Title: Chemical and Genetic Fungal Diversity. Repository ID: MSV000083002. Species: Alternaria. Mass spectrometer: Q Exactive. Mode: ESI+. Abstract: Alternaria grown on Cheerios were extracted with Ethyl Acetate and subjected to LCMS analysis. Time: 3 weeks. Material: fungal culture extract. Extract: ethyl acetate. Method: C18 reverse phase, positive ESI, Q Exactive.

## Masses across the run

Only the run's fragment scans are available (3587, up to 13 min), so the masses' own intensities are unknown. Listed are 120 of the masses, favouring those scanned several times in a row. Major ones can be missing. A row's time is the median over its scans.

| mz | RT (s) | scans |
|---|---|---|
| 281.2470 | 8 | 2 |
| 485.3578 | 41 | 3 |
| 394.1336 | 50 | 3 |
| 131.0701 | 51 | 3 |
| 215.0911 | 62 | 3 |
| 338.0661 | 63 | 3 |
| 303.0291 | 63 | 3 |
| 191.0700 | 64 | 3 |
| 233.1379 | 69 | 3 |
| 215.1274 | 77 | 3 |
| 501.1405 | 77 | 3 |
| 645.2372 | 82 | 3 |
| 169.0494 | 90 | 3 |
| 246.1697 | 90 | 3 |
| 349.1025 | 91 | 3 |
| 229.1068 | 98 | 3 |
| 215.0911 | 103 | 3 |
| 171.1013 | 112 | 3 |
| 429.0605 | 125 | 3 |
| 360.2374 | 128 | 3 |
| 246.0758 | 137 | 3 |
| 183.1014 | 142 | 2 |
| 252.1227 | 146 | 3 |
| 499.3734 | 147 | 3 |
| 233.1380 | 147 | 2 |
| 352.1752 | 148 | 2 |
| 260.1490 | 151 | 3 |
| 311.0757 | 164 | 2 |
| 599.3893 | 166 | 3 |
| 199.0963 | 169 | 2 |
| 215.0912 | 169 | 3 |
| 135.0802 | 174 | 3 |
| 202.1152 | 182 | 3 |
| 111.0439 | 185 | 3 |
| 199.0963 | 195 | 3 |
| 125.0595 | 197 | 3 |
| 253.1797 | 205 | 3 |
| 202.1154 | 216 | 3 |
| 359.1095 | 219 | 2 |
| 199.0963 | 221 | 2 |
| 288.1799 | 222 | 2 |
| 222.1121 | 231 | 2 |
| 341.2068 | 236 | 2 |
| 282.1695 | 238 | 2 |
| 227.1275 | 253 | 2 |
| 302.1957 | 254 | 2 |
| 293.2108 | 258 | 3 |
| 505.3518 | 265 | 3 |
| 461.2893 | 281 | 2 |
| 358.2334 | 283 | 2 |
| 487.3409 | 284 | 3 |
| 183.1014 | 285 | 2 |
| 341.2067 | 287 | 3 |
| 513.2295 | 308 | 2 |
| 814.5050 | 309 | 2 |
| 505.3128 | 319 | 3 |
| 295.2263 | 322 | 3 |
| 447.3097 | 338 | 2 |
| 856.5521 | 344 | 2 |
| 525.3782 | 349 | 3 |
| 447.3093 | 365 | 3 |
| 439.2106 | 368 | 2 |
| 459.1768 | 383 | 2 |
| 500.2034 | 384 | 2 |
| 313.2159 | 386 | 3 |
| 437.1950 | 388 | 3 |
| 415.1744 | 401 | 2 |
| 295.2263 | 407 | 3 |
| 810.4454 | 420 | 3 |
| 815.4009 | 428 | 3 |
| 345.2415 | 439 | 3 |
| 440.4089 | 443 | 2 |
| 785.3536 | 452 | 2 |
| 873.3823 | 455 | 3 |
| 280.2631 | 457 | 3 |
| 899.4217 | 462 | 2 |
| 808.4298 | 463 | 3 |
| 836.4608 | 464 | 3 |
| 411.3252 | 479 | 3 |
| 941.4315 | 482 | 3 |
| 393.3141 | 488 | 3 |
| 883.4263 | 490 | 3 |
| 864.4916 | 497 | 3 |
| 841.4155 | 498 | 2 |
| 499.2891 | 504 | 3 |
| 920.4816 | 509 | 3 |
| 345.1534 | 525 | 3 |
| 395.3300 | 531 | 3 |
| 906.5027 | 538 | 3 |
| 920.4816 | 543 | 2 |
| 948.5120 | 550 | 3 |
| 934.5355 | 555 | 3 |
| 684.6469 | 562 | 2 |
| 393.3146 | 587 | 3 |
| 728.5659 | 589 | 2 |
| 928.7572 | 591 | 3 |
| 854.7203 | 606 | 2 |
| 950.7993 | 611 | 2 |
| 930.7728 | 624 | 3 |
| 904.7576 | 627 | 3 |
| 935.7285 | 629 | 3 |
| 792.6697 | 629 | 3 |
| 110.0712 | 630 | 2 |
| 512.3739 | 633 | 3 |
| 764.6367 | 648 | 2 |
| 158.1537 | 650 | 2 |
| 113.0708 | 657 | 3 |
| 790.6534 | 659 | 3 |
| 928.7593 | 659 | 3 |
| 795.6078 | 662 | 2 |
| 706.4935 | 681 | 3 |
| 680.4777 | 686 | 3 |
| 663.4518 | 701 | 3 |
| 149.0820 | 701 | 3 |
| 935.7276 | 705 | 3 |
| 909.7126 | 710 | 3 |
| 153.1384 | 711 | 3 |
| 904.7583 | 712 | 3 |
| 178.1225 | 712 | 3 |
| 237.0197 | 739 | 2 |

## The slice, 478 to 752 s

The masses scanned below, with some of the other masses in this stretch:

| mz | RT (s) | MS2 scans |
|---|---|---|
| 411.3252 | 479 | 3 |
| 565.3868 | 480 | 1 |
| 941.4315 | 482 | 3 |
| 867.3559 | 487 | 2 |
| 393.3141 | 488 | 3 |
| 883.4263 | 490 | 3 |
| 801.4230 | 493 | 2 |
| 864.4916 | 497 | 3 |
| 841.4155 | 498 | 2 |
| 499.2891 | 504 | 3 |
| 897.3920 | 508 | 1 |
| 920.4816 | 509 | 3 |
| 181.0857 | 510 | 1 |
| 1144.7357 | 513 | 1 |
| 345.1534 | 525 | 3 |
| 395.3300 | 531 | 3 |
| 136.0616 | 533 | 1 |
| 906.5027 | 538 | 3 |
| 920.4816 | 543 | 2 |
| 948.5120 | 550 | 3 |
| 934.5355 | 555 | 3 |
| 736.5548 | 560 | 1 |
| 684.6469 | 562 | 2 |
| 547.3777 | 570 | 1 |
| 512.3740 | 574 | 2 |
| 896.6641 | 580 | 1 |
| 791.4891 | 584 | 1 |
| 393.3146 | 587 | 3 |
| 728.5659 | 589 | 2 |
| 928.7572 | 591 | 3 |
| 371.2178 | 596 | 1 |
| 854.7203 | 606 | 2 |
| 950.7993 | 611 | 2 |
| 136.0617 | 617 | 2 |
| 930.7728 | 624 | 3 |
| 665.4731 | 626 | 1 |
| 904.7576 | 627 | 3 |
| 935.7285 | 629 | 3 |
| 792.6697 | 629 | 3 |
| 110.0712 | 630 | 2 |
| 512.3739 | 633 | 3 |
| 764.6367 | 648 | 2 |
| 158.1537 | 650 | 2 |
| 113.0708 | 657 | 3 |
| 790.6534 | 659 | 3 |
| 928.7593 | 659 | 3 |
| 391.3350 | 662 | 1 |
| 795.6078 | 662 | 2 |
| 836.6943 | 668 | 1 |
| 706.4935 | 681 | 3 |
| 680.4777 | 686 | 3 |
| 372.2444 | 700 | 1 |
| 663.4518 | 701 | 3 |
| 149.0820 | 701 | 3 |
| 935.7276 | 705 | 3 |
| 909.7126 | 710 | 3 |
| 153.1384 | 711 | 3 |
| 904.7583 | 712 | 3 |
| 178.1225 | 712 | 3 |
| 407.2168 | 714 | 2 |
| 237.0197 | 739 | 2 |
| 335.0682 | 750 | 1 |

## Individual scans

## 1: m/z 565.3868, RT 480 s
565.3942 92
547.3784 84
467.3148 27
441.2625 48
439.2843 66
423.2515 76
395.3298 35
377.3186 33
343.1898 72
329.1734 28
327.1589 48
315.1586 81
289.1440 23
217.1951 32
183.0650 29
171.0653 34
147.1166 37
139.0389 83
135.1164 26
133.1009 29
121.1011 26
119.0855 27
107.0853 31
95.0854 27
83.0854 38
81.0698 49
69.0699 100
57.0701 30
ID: Candidate ion formulas, none certain: C36H53O5+ 0.83; C28H57N2O7S+ 0.15. Under C36H53O5+: assigned product ions: 547.3784 C36H51O4+, 467.3148 C30H43O4+, 441.2625 C27H37O5+, 439.2843 C28H39O4+, 423.2515 C27H35O4+, 395.3298 C28H43O+, 377.3186 C28H41+, 343.1898 C21H27O4+, 329.1734 C20H25O4+, 327.1589 C20H23O4+, 315.1586 C19H23O4+, 289.1440 C17H21O4+, 217.1951 C16H25+, 183.0650 C9H11O4+, 171.0653 C8H11O4+, 147.1166 C11H15+, 139.0389 C7H7O3+, 135.1164 C10H15+, 133.1009 C10H13+, 119.0855 C9H11+, 107.0853 C8H11+, 95.0854 C7H11+, 83.0854 C6H11+, 81.0698 C6H9+, 69.0699 C5H9+, 57.0701 C4H9+.

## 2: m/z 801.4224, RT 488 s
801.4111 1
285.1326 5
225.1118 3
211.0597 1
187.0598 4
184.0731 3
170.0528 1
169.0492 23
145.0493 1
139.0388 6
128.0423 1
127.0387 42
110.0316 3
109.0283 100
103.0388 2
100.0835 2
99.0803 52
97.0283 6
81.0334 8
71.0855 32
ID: Tentative composition C40H65O16+.
Peak formulas, by exact mass:
- 71.0855 C5H11+
- 81.0334 C5H5O+
- 97.0283 C5H5O2+
- 99.0803 C6H11O+
- 109.0283 C6H5O2+
- 127.0387 C6H7O3+
- 139.0388 C7H7O3+
- 169.0492 C8H9O4+
- 187.0598 C8H11O5+
- 285.1326 C14H21O6+

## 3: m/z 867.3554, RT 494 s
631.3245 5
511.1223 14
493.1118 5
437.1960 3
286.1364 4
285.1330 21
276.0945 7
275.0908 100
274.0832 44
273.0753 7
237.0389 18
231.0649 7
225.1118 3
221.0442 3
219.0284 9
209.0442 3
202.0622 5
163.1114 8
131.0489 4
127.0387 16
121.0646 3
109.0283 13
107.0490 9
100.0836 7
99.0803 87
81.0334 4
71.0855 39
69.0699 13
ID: Fragments with one fitting formula: 163.1114 C11H15O+, 127.0387 C6H7O3+, 109.0283 C6H5O2+, 107.0490 C7H7O+, 99.0803 C6H11O+, 71.0855 C5H11+, 69.0699 C5H9+.

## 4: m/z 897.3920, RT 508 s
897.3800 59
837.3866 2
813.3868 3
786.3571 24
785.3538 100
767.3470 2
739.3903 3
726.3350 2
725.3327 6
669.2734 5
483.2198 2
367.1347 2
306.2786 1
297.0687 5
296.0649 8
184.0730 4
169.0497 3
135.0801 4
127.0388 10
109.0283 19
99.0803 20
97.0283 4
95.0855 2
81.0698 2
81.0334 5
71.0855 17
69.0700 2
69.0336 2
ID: Fragments with one fitting formula: 127.0388 C6H7O3+, 109.0283 C6H5O2+, 99.0803 C6H11O+, 71.0855 C5H11+.

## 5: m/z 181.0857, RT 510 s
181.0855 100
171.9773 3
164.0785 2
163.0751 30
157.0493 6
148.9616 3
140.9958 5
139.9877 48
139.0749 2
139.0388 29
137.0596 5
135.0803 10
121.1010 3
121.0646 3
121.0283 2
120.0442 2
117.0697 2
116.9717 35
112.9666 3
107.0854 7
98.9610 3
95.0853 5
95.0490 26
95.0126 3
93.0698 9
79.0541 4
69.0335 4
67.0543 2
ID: The ion is C10H13O3+.
Peak formulas, by exact mass:
- 67.0543 C5H7+
- 69.0335 C4H5O+
- 79.0541 C6H7+
- 93.0698 C7H9+
- 95.0126 C5H3O2+
- 95.0490 C6H7O+
- 95.0853 C7H11+
- 107.0854 C8H11+
- 117.0697 C9H9+
- 121.0283 C7H5O2+
- 121.0646 C8H9O+
- 135.0803 C9H11O+
- 137.0596 C8H9O2+
- 139.0388 C7H7O3+
- 163.0751 C10H11O2+
- 181.0855 C10H13O3+ (precursor)

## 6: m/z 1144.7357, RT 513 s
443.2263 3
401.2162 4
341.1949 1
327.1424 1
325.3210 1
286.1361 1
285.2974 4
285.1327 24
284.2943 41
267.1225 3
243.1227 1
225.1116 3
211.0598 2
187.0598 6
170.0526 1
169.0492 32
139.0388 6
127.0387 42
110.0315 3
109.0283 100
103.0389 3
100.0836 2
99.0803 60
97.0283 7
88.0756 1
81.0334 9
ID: Fragments with one fitting formula: 169.0492 C8H9O4+, 139.0388 C7H7O3+, 127.0387 C6H7O3+, 109.0283 C6H5O2+, 99.0803 C6H11O+, 97.0283 C5H5O2+, 81.0334 C5H5O+.

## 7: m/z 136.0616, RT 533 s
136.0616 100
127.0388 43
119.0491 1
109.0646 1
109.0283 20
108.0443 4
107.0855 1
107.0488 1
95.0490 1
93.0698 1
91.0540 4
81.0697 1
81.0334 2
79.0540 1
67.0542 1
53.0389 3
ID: Tentative composition C5H6N5+.

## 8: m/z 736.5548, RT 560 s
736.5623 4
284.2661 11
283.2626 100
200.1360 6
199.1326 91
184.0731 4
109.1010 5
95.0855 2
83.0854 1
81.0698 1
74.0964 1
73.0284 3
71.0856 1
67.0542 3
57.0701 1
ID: Candidate ion formulas, none certain: C39H78NO11+ 0.51. Under C39H78NO11+: fragments: 283.2626 C18H35O2+, 199.1326 C11H19O3+, 109.1010 C8H13+.

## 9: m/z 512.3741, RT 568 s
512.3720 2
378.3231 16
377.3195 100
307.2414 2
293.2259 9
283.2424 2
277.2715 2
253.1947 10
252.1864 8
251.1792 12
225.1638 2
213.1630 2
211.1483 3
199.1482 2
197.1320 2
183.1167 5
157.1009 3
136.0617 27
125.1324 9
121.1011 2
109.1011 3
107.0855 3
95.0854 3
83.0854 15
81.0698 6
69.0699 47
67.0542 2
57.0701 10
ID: Candidate ion formulas, none certain: C33H46N5+ 0.30. Fragments with one fitting formula: 136.0617 C5H6N5+, 125.1324 C9H17+, 83.0854 C6H11+, 81.0698 C6H9+, 69.0699 C5H9+, 57.0701 C4H9+. Possible markers: 136.0617 (protonated adenine).

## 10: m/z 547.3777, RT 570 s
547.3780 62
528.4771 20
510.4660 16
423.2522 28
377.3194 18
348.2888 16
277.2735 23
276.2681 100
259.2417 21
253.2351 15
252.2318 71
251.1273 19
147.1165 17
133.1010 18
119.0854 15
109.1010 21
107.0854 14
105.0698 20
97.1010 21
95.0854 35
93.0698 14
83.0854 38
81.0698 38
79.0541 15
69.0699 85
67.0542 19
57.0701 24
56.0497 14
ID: Candidate ion formulas, none certain: C28H55N2O6S+ 0.09. Fragments with one fitting formula: 147.1165 C11H15+, 133.1010 C10H13+, 119.0854 C9H11+, 109.1010 C8H13+, 107.0854 C8H11+, 105.0698 C8H9+, 97.1010 C7H13+, 95.0854 C7H11+, 93.0698 C7H9+, 83.0854 C6H11+, 81.0698 C6H9+, 79.0541 C6H7+, 69.0699 C5H9+, 67.0542 C5H7+, 57.0701 C4H9+, 56.0497 C3H6N+.

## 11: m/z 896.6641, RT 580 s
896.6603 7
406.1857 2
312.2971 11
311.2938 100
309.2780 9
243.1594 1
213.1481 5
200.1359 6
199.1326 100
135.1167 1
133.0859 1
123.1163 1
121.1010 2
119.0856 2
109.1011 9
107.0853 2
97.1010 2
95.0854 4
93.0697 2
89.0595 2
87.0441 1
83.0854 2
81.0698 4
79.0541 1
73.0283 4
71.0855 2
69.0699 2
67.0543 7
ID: Fragments with one fitting formula: 109.1011 C8H13+, 67.0543 C5H7+.

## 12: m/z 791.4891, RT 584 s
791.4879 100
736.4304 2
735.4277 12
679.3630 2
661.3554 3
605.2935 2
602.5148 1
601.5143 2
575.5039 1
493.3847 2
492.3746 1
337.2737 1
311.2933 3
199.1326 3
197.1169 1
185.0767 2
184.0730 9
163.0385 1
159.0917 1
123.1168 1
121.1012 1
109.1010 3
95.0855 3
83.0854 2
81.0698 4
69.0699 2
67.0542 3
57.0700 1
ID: Losses from the precursor: C4H8 to 735.4277. Fragments with one fitting formula: 159.0917 C10H11N2+, 123.1168 C9H15+, 109.1010 C8H13+, 95.0855 C7H11+, 83.0854 C6H11+, 81.0698 C6H9+, 69.0699 C5H9+, 67.0542 C5H7+, 57.0700 C4H9+.

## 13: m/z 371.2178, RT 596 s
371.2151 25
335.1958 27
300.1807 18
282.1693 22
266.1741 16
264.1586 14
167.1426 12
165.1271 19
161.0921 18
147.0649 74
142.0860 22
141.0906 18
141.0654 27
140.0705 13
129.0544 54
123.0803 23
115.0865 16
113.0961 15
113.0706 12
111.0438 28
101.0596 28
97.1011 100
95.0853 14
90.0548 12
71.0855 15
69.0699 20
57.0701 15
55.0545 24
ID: Tentative composition C21H32NaO4+. Another ion of the same compound would help confirm this.
Peak formulas, by exact mass:
- 55.0545 C4H7+
- 57.0701 C4H9+
- 69.0699 C5H9+
- 71.0855 C5H11+
- 95.0853 C7H11+
- 97.1011 C7H13+
- 101.0596 C5H9O2+
- 111.0438 C6H7O2+
- 113.0961 C7H13O+
- 123.0803 C8H11O+
- 129.0544 C6H9O3+
- 141.0906 C8H13O2+
- 147.0649 C6H11O4+
- 165.1271 C11H17O+
- 167.1426 C11H19O+
- 371.2151 C21H32NaO4+ (precursor)

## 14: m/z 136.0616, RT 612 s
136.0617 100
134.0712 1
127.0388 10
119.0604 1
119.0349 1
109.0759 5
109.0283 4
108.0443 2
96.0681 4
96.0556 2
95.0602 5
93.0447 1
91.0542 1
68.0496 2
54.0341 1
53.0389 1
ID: Tentative composition C5H6N5+.

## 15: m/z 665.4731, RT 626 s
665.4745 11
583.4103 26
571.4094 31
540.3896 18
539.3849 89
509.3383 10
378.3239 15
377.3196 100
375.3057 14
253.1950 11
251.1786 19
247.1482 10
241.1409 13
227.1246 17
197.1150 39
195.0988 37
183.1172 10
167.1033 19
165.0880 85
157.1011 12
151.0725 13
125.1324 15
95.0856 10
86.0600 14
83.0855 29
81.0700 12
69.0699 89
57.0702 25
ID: Fragments with one fitting formula: 157.1011 C12H13+, 125.1324 C9H17+, 95.0856 C7H11+, 86.0600 C4H8NO+, 83.0855 C6H11+, 81.0700 C6H9+, 69.0699 C5H9+, 57.0702 C4H9+.

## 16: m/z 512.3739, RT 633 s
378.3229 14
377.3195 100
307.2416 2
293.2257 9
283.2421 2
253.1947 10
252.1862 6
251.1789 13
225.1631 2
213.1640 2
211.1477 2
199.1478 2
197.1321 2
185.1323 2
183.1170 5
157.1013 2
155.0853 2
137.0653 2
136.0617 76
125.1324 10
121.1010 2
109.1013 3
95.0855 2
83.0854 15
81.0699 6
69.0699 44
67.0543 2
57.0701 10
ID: Candidate ion formulas, none certain: C33H46N5+ 0.24. Fragments with one fitting formula: 136.0617 C5H6N5+, 125.1324 C9H17+, 83.0854 C6H11+, 81.0699 C6H9+, 69.0699 C5H9+, 57.0701 C4H9+. Possible markers: 136.0617 (protonated adenine).

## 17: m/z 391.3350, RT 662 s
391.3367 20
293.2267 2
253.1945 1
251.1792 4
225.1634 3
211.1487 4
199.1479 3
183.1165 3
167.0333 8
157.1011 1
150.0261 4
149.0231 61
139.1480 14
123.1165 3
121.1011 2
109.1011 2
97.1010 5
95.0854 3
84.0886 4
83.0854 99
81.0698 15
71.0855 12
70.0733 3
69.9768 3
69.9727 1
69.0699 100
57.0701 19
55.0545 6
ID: Tentative composition C29H43+. This scan alone may not settle the call.
Peak formulas, by exact mass:
- 55.0545 C4H7+
- 57.0701 C4H9+
- 69.0699 C5H9+
- 71.0855 C5H11+
- 81.0698 C6H9+
- 83.0854 C6H11+
- 97.1010 C7H13+
- 139.1480 C10H19+
- 211.1487 C16H19+
- 391.3367 C29H43+ (precursor)

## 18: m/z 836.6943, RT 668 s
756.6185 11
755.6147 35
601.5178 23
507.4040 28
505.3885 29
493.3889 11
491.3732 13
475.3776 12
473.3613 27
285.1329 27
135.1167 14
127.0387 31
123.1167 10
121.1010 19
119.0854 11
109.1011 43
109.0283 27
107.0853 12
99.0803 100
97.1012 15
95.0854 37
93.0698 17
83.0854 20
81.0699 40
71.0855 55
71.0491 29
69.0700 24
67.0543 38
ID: Fragments with one fitting formula: 135.1167 C10H15+, 127.0387 C6H7O3+, 123.1167 C9H15+, 119.0854 C9H11+, 109.1011 C8H13+, 109.0283 C6H5O2+, 107.0853 C8H11+, 99.0803 C6H11O+, 97.1012 C7H13+, 95.0854 C7H11+, 93.0698 C7H9+, 83.0854 C6H11+, 81.0699 C6H9+, 71.0855 C5H11+, 71.0491 C4H7O+, 69.0700 C5H9+, 67.0543 C5H7+.

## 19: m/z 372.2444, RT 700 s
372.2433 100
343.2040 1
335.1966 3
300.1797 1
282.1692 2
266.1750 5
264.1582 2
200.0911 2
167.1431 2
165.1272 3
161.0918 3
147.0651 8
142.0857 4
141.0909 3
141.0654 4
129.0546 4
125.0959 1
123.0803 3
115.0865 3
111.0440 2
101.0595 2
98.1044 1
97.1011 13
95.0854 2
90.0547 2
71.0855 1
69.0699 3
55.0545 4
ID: Fragments with one fitting formula: 167.1431 C11H19O+, 165.1272 C11H17O+, 161.0918 C6H13N2O3+, 147.0651 C6H11O4+, 142.0857 C7H12NO2+, 141.0909 C8H13O2+, 141.0654 C6H9N2O2+, 129.0546 C6H9O3+, 125.0959 C8H13O+, 123.0803 C8H11O+, 115.0865 C5H11N2O+, 111.0440 C6H7O2+, 101.0595 C5H9O2+, 97.1011 C7H13+, 95.0854 C7H11+, 90.0547 C3H8NO2+, 71.0855 C5H11+, 69.0699 C5H9+, 55.0545 C4H7+.

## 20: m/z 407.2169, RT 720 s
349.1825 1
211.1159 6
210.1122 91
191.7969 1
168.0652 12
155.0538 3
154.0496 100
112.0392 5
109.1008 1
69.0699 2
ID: Candidate ion formulas, none certain: C21H31N2O6+ 0.64. Under C21H31N2O6+: assigned ions: 210.1122 C11H16NO3+, 168.0652 C8H10NO3+, 154.0496 C7H8NO3+, 112.0392 C5H6NO2+.

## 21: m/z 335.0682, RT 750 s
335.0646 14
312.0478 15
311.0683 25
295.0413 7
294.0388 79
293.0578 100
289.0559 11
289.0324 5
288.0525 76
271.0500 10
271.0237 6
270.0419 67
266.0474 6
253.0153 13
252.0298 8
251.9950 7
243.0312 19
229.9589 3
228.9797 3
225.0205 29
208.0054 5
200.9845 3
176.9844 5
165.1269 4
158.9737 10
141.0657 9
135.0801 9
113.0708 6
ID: Losses from the precursor: C2H2O to 293.0578. Fragments with one fitting formula: 141.0657 C6H9N2O2+, 135.0801 C9H11O+, 113.0708 C5H9N2O+.

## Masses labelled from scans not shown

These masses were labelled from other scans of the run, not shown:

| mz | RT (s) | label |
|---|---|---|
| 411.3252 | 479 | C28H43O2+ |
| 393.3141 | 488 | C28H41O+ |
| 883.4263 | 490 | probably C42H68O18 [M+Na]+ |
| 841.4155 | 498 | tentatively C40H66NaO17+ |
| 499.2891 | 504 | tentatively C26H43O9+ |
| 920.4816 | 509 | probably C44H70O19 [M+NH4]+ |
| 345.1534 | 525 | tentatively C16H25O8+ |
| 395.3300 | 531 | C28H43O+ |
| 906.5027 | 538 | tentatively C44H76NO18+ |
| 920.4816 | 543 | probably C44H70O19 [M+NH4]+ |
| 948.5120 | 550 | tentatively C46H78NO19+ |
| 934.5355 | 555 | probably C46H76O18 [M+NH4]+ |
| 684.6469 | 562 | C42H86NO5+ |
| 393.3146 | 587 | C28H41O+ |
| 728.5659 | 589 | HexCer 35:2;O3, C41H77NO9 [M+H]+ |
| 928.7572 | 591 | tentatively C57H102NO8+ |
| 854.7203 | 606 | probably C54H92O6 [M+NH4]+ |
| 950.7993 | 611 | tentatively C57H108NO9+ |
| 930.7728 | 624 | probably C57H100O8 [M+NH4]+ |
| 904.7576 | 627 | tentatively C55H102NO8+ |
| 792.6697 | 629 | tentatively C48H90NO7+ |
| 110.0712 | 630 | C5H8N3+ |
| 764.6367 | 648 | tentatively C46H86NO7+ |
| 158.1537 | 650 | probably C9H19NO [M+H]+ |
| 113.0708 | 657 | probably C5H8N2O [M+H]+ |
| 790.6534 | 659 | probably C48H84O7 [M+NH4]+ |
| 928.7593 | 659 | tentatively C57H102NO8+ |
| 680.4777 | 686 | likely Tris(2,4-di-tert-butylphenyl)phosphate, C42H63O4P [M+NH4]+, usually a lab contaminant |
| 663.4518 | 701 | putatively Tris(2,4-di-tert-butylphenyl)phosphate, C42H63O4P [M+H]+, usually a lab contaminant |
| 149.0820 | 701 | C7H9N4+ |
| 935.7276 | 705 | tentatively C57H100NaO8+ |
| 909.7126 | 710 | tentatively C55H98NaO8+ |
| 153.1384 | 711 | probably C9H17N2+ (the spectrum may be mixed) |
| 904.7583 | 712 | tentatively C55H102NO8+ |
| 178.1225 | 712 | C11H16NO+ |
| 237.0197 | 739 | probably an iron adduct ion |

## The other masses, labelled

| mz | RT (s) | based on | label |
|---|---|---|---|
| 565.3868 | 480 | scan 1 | unknown |
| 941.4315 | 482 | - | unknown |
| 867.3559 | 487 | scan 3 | unknown |
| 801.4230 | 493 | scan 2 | tentatively C40H65O16+ |
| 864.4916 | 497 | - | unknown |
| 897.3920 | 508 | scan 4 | unknown |
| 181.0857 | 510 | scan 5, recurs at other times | C10H13O3+ (perhaps background, or a peak's tail) |
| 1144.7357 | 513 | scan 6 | unknown |
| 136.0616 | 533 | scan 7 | tentatively C5H6N5+ |
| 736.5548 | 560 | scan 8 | unknown |
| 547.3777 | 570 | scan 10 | unknown |
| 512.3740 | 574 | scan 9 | unknown |
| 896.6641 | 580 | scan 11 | unknown |
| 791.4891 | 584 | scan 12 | unknown |
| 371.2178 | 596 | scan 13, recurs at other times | tentatively C21H32NaO4+ (perhaps background, or a peak's tail) |
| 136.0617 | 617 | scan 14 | tentatively C5H6N5+ |
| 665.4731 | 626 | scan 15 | unknown |
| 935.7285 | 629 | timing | probably [M+Na]+ of the molecule that gives 930.7728 (C57H100O8) |
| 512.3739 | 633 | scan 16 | unknown |
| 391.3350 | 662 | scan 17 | tentatively C29H43+ |
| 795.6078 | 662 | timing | probably [M+Na]+ of the molecule that gives 790.6534 (C48H84O7) |
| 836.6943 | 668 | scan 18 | unknown |
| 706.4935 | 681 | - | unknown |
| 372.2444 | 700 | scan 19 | unknown |
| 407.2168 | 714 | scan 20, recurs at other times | unknown (perhaps background, or a peak's tail) |
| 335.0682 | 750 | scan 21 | unknown |

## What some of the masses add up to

- At 624 s, 2 masses probably come from one molecule, C57H100O8: 930.7728 [M+NH4]+ and 935.7285 [M+Na]+.
- At 659 s, 2 masses probably come from one molecule, C48H84O7: 790.6534 [M+NH4]+ and 795.6078 [M+Na]+.